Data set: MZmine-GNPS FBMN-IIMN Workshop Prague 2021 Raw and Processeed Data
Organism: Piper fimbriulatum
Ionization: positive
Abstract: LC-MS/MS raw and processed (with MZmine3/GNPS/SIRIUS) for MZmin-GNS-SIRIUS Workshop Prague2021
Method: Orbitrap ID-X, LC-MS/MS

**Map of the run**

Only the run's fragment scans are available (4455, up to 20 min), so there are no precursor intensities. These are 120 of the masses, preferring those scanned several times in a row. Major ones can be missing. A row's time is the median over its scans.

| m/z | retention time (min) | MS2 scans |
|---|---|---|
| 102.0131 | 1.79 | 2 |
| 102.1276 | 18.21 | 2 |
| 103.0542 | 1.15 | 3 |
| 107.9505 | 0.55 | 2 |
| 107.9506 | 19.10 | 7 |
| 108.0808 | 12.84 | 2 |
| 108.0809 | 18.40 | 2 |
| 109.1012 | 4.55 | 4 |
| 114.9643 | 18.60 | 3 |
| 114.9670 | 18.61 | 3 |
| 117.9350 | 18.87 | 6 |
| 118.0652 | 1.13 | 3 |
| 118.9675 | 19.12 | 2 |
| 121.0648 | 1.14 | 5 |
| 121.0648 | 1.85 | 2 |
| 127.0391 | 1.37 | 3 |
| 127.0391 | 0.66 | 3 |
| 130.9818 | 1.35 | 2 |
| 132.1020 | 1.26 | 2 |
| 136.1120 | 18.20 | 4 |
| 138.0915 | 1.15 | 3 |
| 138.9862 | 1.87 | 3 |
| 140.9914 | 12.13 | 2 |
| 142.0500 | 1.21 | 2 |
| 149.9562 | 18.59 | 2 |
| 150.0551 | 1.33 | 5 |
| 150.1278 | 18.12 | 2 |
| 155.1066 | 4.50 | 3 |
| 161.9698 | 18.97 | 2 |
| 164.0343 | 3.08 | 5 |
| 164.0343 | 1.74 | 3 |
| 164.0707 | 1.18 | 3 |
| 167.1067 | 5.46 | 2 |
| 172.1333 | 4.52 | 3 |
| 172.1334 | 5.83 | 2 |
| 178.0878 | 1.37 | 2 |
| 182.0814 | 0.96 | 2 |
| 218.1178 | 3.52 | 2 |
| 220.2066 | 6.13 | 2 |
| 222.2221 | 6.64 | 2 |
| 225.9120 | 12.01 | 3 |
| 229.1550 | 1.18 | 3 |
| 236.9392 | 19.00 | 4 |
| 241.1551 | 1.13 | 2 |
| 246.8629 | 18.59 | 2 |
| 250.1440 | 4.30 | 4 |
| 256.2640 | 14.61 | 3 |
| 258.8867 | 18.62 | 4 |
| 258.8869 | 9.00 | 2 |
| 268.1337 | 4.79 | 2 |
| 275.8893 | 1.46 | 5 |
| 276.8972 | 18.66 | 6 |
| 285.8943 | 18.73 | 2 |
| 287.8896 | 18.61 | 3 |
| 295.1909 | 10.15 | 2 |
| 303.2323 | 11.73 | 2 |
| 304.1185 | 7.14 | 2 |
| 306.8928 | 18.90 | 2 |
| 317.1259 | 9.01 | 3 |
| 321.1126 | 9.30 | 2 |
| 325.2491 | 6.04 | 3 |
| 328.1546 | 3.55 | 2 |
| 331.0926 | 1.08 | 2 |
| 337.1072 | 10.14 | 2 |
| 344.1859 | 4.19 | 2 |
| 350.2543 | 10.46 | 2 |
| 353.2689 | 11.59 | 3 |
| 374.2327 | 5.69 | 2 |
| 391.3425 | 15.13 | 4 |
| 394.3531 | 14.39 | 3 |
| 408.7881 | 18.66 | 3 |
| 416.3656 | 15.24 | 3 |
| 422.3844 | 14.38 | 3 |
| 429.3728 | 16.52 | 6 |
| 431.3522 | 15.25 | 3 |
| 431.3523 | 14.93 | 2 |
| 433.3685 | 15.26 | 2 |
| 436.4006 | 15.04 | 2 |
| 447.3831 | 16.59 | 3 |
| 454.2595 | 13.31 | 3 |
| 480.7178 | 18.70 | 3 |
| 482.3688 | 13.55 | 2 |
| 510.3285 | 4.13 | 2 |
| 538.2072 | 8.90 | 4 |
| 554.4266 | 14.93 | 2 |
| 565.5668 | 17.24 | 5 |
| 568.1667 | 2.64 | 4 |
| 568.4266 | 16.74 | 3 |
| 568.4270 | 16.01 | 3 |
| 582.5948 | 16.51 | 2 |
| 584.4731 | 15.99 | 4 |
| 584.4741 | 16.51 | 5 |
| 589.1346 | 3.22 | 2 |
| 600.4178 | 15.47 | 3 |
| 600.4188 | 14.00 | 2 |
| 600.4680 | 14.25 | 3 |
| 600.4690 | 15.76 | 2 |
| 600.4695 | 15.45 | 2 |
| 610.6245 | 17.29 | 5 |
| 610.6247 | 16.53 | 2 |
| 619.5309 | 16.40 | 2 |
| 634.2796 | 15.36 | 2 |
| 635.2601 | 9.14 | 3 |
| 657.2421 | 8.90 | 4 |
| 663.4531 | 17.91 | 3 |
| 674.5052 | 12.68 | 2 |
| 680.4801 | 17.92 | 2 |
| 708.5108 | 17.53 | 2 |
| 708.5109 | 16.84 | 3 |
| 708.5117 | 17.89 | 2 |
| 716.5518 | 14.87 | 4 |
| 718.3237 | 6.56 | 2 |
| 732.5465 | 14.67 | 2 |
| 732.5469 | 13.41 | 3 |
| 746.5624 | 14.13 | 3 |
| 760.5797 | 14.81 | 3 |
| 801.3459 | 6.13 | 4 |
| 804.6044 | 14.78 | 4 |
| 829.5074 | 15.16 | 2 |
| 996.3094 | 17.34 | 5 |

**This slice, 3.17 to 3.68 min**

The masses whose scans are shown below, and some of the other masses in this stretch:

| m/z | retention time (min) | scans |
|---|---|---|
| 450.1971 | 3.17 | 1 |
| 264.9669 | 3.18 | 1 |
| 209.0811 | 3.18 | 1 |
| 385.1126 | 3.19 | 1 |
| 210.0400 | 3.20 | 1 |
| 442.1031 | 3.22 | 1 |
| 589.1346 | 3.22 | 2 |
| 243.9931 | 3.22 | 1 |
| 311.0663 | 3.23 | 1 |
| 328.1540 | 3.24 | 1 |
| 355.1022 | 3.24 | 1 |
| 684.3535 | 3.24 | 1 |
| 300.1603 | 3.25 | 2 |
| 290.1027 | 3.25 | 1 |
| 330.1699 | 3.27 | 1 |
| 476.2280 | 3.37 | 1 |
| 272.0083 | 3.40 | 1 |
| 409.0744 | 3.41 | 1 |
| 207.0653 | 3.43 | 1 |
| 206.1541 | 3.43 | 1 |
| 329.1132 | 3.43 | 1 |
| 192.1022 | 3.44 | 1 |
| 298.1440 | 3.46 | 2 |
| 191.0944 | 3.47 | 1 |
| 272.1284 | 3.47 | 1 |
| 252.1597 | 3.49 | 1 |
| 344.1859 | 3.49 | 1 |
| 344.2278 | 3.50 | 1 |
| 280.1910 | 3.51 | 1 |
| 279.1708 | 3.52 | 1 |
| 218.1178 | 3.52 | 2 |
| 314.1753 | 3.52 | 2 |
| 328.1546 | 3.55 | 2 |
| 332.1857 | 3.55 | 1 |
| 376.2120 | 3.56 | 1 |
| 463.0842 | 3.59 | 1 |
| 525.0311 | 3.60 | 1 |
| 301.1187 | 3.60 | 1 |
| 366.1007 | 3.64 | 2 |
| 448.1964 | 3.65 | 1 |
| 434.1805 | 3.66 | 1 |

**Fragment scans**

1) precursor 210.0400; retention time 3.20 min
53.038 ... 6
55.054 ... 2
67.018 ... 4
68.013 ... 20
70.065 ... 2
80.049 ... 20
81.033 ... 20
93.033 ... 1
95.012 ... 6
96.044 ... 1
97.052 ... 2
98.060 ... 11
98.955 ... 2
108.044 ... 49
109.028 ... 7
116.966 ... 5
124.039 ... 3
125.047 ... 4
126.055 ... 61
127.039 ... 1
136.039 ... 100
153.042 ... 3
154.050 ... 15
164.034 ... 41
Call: C9H8NO5+; most likely C9H7NO5 as [M+H]+. No structure assigned.
Peak assignments: m/z 53.038 C4H5+ (C5H3NO5 lost); m/z 67.018 C4H3O+ (C5H5NO4 lost); m/z 68.013 C3H2NO+ (C6H6O4 lost); m/z 80.049 C5H6N+ (C4H2O5 lost); m/z 81.033 C5H5O+ (C4H3NO4 lost); m/z 95.012 C5H3O2+ (C4H5NO3 lost); m/z 108.044 C6H6NO+ (C3H2O4 lost); m/z 109.028 C6H5O2+ (C3H3NO3 lost); m/z 126.055 C6H8NO2+ (C3O3 lost); m/z 136.039 C7H6NO2+ (C2H2O3 lost); m/z 154.050 C7H8NO3+ (C2O2 lost); m/z 164.034 C8H6NO3+ (CH2O2 lost)

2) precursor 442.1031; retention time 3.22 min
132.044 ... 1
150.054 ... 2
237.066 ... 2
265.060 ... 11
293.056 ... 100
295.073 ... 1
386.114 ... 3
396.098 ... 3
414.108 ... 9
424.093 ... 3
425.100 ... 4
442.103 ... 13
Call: Best ion formula, uncertain: C24H16N3O6+.
Peak assignments: m/z 265.060 C15H9N2O3+ (C9H7NO3 lost); m/z 293.056 C16H9N2O4+ (C8H7NO2 lost); m/z 414.108 C23H16N3O5+ (CO lost); m/z 442.103 C24H16N3O6+ precursor

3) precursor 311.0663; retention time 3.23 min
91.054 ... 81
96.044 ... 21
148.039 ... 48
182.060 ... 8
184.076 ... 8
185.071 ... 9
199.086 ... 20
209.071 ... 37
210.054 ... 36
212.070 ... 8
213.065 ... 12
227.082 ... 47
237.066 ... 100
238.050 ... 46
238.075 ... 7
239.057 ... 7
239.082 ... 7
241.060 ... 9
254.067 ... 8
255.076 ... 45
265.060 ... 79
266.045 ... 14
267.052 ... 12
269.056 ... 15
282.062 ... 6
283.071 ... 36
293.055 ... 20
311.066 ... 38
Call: C16H11N2O5+; most likely C16H10N2O5 as [M+H]+. No structure assigned.
Peak assignments: m/z 148.039 C8H6NO2+ (C8H5NO3 lost); m/z 182.060 C12H8NO+ (C4H3NO4 lost); m/z 209.071 C13H9N2O+ (C3H2O4 lost); m/z 210.054 C13H8NO2+ (C3H3NO3 lost); m/z 212.070 C13H10NO2+ (C3HNO3 lost); m/z 213.065 C12H9N2O2+ (C4H2O3 lost); m/z 227.082 C13H11N2O2+ (C3O3 lost); m/z 237.066 C14H9N2O2+ (C2H2O3 lost); m/z 238.050 C14H8NO3+ (C2H3NO2 lost); m/z 241.060 C13H9N2O3+ (C3H2O2 lost); m/z 255.076 C14H11N2O3+ (C2O2 lost); m/z 265.060 C15H9N2O3+ (CH2O2 lost); m/z 266.045 C15H8NO4+ (CH3NO lost); m/z 267.052 C15H9NO4+•; m/z 269.056 C14H9N2O4+ (C2H2O lost); m/z 283.071 C15H11N2O4+ (CO lost); m/z 293.055 C16H9N2O4+ (H2O lost); m/z 311.066 C16H11N2O5+ precursor

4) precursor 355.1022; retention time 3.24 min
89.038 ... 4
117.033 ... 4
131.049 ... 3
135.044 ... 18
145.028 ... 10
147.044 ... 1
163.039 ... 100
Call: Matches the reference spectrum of Chlorogenic Acid. Formula C16H18O9, ion [M+H]+, structure O=C(C=Cc1ccc(O)c(O)c1)OC1CC(O)(C(=O)O)CC(O)C1O. Ambiguous: Cryptochlorogenic acid (O=C(C=Cc1ccc(O)c(O)c1)OC1C(O)CC(O)(C(=O)O)CC1O) fits too. (Organic oxygen compounds / Organooxygen compounds).
Peak assignments: m/z 89.038 C7H5+; m/z 117.033 C8H5O+; m/z 135.044 C8H7O2+; m/z 145.028 C9H5O2+; m/z 163.039 C9H7O3+ (C7H12O6 lost)

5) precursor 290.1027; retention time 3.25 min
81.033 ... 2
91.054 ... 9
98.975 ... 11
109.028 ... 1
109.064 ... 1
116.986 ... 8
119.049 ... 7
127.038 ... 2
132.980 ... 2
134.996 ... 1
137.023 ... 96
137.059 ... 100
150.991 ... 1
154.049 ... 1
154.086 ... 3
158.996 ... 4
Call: The ion is C15H16NO5+.
Peak assignments: m/z 91.054 C7H7+ (C8H9NO5 lost); m/z 119.049 C8H7O+ (C7H9NO4 lost); m/z 137.023 C7H5O3+ (C8H11NO2 lost); m/z 137.059 C8H9O2+ (C7H7NO3 lost)

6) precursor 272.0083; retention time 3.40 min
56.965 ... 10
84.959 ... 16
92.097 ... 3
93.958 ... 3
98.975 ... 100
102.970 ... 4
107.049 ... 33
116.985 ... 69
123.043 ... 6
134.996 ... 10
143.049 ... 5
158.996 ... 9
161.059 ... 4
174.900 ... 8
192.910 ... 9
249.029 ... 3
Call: Likely inorganic or metal-containing ion.

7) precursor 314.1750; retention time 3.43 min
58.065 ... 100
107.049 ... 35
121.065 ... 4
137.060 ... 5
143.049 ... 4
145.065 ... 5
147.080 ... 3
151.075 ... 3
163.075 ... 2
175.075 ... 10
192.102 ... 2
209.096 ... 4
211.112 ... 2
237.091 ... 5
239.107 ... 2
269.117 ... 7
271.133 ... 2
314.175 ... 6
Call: The ion is C19H24NO3+. Class: Isoquinolines and derivatives.
Peak assignments: m/z 58.065 C3H8N+; m/z 107.049 C7H7O+; m/z 121.065 C8H9O+ (C11H15NO2 lost); m/z 137.060 C8H9O2+ (C11H15NO lost); m/z 143.049 C10H7O+ (C9H17NO2 lost); m/z 145.065 C10H9O+ (C9H15NO2 lost); m/z 175.075 C11H11O2+ (C8H13NO lost); m/z 237.091 C16H13O2+; m/z 269.117 C17H17O3+ (C2H7N lost); m/z 314.175 C19H24NO3+ precursor

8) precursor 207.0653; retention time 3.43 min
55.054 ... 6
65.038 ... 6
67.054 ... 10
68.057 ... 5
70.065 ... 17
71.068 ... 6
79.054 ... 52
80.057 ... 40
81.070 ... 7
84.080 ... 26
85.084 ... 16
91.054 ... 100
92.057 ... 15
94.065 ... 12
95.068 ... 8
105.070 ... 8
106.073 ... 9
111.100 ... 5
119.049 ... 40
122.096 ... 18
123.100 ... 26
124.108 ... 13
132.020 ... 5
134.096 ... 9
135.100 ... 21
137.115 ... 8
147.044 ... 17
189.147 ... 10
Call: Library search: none. No confident formula. Precursor loses C2H4O2 to 147.044. Low-mass fragments fit 105.070 C8H9+, 91.054 C7H7+, 81.070 C6H9+, 79.054 C6H7+, 70.065 C4H8N+, 67.054 C5H7+, 65.038 C5H5+, 55.054 C4H7+. Commonly read as 91.054 (benzyl or tropylium), 70.065 (proline immonium), though other structures fit.

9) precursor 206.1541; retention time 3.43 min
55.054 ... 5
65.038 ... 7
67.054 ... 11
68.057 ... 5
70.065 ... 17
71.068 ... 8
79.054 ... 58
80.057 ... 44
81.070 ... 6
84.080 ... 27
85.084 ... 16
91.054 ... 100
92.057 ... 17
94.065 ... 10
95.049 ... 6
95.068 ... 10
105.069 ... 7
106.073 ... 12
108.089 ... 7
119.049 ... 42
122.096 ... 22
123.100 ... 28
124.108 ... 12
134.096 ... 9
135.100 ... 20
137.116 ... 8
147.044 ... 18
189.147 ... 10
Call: The ion is C13H20NO+.
Peak assignments: m/z 55.054 C4H7+ (C9H13NO lost); m/z 65.038 C5H5+ (C8H15NO lost); m/z 67.054 C5H7+ (C8H13NO lost); m/z 70.065 C4H8N+ (C9H12O lost); m/z 79.054 C6H7+ (C7H13NO lost); m/z 81.070 C6H9+ (C7H11NO lost); m/z 84.080 C5H10N+ (C8H10O lost); m/z 91.054 C7H7+ (C6H13NO lost); m/z 94.065 C6H8N+ (C7H12O lost); m/z 95.049 C6H7O+ (C7H13N lost); m/z 105.069 C8H9+ (C5H11NO lost); m/z 119.049 C8H7O+ (C5H13N lost); m/z 122.096 C8H12N+ (C5H8O lost); m/z 134.096 C9H12N+ (C4H8O lost)

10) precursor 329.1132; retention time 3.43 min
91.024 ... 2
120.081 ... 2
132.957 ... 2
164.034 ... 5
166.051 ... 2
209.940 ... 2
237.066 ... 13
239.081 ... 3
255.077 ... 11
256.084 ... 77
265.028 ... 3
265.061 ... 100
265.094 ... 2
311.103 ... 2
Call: Ion C17H17N2O5+; neutral C17H16N2O5, RDBE 11; structure open.
Peak assignments: m/z 164.034 C8H6NO3+ (C9H11NO2 lost); m/z 237.066 C14H9N2O2+ (C3H8O3 lost); m/z 255.077 C14H11N2O3+ (C3H6O2 lost); m/z 256.084 C14H12N2O3+•; m/z 265.061 C15H9N2O3+

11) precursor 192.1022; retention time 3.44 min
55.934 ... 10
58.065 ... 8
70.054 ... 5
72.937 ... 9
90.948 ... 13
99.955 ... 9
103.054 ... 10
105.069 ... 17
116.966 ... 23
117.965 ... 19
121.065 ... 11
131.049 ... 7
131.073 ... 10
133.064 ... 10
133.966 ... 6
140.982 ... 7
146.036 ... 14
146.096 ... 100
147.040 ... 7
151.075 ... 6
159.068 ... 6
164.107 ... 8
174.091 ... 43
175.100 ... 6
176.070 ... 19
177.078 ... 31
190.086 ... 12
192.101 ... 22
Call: The ion is C11H14NO2+.
Peak assignments: m/z 58.065 C3H8N+ (C8H6O2 lost); m/z 103.054 C8H7+ (C3H7NO2 lost); m/z 105.069 C8H9+ (C3H5NO2 lost); m/z 121.065 C8H9O+ (C3H5NO lost); m/z 131.049 C9H7O+ (C2H7NO lost); m/z 131.073 C9H9N+•; m/z 133.064 C9H9O+ (C2H5NO lost); m/z 146.036 C9H6O2+•; m/z 146.096 C10H12N+ (CH2O2 lost); m/z 151.075 C9H11O2+ (C2H3N lost); m/z 164.107 C10H14NO+ (CO lost); m/z 174.091 C11H12NO+ (H2O lost); m/z 176.070 C10H10NO2+ (CH4 lost); m/z 177.078 C10H11NO2+•; m/z 192.101 C11H14NO2+ precursor

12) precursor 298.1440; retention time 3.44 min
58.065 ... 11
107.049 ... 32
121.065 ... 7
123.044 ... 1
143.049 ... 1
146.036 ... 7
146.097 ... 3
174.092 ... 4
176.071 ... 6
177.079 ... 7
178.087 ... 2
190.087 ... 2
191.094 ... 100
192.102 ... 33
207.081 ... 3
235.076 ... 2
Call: C18H20NO3+; most likely C18H20NO3 as [M]+. No structure assigned.
Chance of each structure for C18H20NO3 [M]+: 0.50 C[N+]1(C)C=Cc2cc(O)c(O)cc2C1Cc1ccc(O)cc1; 0.50 none of these
Peak assignments: m/z 58.065 C3H8N+; m/z 107.049 C7H7O+ (C11H13NO2 lost); m/z 121.065 C8H9O+ (C10H11NO2 lost); m/z 174.092 C11H12NO+ (C7H8O2 lost); m/z 176.071 C10H10NO2+ (C8H10O lost); m/z 191.094 C11H13NO2+•; m/z 192.102 C11H14NO2+ (C7H6O lost)

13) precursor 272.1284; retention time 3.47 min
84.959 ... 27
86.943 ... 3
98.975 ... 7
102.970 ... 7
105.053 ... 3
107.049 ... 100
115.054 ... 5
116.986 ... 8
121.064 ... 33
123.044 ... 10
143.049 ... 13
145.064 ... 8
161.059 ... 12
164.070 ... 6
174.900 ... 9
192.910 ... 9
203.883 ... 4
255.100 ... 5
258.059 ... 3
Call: The ion is C16H18NO3+. Class: Isoquinolines and derivatives.
Peak assignments: m/z 107.049 C7H7O+ (C9H11NO2 lost); m/z 115.054 C9H7+ (C7H11NO3 lost); m/z 121.064 C8H9O+ (C8H9NO2 lost); m/z 123.044 C7H7O2+ (C9H11NO lost); m/z 143.049 C10H7O+ (C6H11NO2 lost); m/z 145.064 C10H9O+ (C6H9NO2 lost); m/z 161.059 C10H9O2+ (C6H9NO lost); m/z 164.070 C9H10NO2+ (C7H8O lost)

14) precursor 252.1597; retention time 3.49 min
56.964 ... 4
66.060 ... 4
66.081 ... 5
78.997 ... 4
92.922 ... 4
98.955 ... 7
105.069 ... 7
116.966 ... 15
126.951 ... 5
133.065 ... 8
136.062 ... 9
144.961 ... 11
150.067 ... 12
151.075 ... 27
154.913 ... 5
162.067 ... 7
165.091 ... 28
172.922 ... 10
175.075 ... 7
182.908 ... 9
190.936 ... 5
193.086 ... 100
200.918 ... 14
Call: The ion is C14H22NO3+.
Peak assignments: m/z 105.069 C8H9+ (C6H13NO3 lost); m/z 133.065 C9H9O+ (C5H13NO2 lost); m/z 150.067 C9H10O2+•; m/z 151.075 C9H11O2+ (C5H11NO lost); m/z 165.091 C10H13O2+ (C4H9NO lost); m/z 175.075 C11H11O2+; m/z 193.086 C11H13O3+ (C3H9N lost)

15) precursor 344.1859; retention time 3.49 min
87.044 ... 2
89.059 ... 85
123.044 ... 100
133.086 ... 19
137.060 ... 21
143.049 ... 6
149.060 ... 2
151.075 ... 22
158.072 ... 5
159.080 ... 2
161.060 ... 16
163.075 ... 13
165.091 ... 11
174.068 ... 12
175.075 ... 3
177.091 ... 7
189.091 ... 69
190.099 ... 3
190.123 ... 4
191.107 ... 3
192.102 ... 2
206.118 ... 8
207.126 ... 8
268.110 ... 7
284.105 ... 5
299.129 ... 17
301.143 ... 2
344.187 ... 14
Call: The ion is C20H26NO4+. Class: Isoquinolines and derivatives.
Peak assignments: m/z 123.044 C7H7O2+; m/z 137.060 C8H9O2+; m/z 143.049 C10H7O+; m/z 151.075 C9H11O2+ (C11H15NO2 lost); m/z 161.060 C10H9O2+ (C10H17NO2 lost); m/z 163.075 C10H11O2+ (C10H15NO2 lost); m/z 165.091 C10H13O2+ (C10H13NO2 lost); m/z 174.068 C11H10O2+•; m/z 177.091 C11H13O2+ (C9H13NO2 lost); m/z 189.091 C12H13O2+ (C8H13NO2 lost); m/z 206.118 C12H16NO2+ (C8H10O2 lost); m/z 344.187 C20H26NO4+ precursor

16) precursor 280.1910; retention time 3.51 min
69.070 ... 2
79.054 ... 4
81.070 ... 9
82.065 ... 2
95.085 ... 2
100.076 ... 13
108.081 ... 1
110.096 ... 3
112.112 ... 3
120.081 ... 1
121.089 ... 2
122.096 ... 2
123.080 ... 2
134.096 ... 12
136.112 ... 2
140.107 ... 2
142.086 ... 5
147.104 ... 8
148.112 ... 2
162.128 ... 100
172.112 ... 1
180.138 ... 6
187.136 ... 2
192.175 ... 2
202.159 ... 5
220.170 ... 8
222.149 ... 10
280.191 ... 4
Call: C16H26NO3+; most likely C16H25NO3 as [M+H]+. No structure assigned.
Peak assignments: m/z 81.070 C6H9+ (C10H17NO3 lost); m/z 100.076 C5H10NO+ (C11H16O2 lost); m/z 134.096 C9H12N+ (C7H14O3 lost); m/z 142.086 C7H12NO2+ (C9H14O lost); m/z 162.128 C11H16N+ (C5H10O3 lost); m/z 180.138 C11H18NO+ (C5H8O2 lost); m/z 202.159 C14H20N+ (C2H6O3 lost); m/z 220.170 C14H22NO+ (C2H4O2 lost); m/z 222.149 C13H20NO2+ (C3H6O lost); m/z 280.191 C16H26NO3+ precursor

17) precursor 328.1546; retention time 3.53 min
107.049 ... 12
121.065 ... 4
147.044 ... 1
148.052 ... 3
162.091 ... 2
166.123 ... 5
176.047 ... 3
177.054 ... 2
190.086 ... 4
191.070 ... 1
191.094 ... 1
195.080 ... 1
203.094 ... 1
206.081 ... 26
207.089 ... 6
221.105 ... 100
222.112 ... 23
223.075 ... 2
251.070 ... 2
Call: The ion is C19H22NO4+.
Peak assignments: m/z 107.049 C7H7O+; m/z 121.065 C8H9O+; m/z 166.123 C10H16NO+ (C9H6O3 lost); m/z 190.086 C11H12NO2+ (C8H10O2 lost); m/z 206.081 C11H12NO3+ (C8H10O lost); m/z 221.105 C12H15NO3+•; m/z 222.112 C12H16NO3+ (C7H6O lost)

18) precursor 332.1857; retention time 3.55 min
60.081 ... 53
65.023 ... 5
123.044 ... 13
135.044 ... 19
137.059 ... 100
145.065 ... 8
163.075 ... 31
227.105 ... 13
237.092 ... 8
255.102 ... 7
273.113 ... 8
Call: The ion is C19H26NO4+.
Peak assignments: m/z 60.081 C3H10N+; m/z 65.023 CH5O3+; m/z 123.044 C7H7O2+; m/z 135.044 C8H7O2+ (C11H19NO2 lost); m/z 137.059 C8H9O2+ (C11H17NO2 lost); m/z 145.065 C10H9O+ (C9H17NO3 lost); m/z 163.075 C10H11O2+ (C9H15NO2 lost); m/z 227.105 C15H15O2+ (C4H11NO2 lost)

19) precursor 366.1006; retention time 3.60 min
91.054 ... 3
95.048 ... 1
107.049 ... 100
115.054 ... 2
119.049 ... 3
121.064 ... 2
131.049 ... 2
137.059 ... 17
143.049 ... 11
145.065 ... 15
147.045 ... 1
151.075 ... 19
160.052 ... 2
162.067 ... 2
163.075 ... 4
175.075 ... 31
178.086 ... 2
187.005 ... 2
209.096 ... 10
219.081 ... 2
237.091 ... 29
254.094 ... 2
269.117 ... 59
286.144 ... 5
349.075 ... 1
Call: The ion is C17H20NO6S+.
Peak assignments: m/z 107.049 C7H7O+; m/z 137.059 C8H9O2+; m/z 143.049 C10H7O+; m/z 145.065 C10H9O+; m/z 151.075 C9H11O2+; m/z 163.075 C10H11O2+; m/z 175.075 C11H11O2+ (C6H9NO4S lost); m/z 209.096 C15H13O+ (C2H7NO5S lost); m/z 237.091 C16H13O2+; m/z 269.117 C17H17O3+ (H3NO3S lost); m/z 286.144 C17H20NO3+ (SO3 lost)

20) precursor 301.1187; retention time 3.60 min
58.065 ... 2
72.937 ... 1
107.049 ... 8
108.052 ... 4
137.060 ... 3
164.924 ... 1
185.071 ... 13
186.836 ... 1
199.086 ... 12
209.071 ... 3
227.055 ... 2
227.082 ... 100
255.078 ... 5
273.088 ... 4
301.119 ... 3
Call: Best ion formula, uncertain: C16H17N2O4+.
Peak assignments: m/z 107.049 C7H7O+ (C9H10N2O3 lost); m/z 185.071 C11H9N2O+ (C5H8O3 lost); m/z 199.086 C12H11N2O+ (C4H6O3 lost); m/z 227.082 C13H11N2O2+ (C3H6O2 lost); m/z 301.119 C16H17N2O4+ precursor

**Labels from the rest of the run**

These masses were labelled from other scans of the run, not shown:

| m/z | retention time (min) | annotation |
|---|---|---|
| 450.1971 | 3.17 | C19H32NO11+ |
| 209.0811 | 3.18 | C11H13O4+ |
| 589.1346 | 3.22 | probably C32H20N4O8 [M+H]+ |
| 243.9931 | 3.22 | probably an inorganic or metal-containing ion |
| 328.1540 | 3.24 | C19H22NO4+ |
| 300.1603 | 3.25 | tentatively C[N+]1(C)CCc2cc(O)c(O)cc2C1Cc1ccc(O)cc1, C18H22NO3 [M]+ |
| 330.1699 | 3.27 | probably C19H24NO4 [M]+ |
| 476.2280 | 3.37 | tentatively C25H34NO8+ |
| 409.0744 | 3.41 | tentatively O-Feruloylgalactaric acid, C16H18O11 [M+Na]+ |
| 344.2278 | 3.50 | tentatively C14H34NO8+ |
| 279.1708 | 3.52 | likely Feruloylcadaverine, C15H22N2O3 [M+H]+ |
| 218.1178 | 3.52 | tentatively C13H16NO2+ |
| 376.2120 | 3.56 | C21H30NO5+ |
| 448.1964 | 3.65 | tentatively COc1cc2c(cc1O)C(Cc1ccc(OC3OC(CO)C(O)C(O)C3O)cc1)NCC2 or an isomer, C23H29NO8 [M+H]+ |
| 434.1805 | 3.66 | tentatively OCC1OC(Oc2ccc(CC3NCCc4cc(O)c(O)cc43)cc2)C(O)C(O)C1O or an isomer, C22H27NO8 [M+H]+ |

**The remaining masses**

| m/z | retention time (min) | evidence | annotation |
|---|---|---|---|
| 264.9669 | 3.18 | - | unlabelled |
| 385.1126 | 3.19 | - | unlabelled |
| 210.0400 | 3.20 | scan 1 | probably C9H7NO5 [M+H]+ |
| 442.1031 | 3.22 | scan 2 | tentatively C24H16N3O6+ |
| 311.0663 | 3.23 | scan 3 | probably C16H10N2O5 [M+H]+ |
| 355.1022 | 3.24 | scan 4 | putatively Chlorogenic Acid or an isomer, C16H18O9 [M+H]+ |
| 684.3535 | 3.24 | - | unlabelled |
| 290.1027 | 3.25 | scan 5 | C15H16NO5+ |
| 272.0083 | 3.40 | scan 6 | probably an inorganic or metal-containing ion |
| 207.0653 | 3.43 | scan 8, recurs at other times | unlabelled (perhaps background, or a peak's tail) |
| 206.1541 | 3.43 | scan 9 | C13H20NO+ |
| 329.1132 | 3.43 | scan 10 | C17H17N2O5+ |
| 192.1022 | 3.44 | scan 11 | C11H14NO2+ |
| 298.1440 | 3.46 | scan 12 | probably C18H20NO3 [M]+ |
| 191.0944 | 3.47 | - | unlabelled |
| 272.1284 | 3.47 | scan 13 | C16H18NO3+ |
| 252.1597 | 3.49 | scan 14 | C14H22NO3+ |
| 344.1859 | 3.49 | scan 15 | C20H26NO4+ |
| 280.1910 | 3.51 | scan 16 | probably C16H25NO3 [M+H]+ |
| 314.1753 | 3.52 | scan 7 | C19H24NO3+ |
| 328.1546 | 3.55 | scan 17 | C19H22NO4+ |
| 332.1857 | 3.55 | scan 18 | C19H26NO4+ |
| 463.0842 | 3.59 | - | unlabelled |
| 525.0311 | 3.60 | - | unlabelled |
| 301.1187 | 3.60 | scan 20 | tentatively C16H17N2O4+ |
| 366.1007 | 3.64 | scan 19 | C17H20NO6S+ |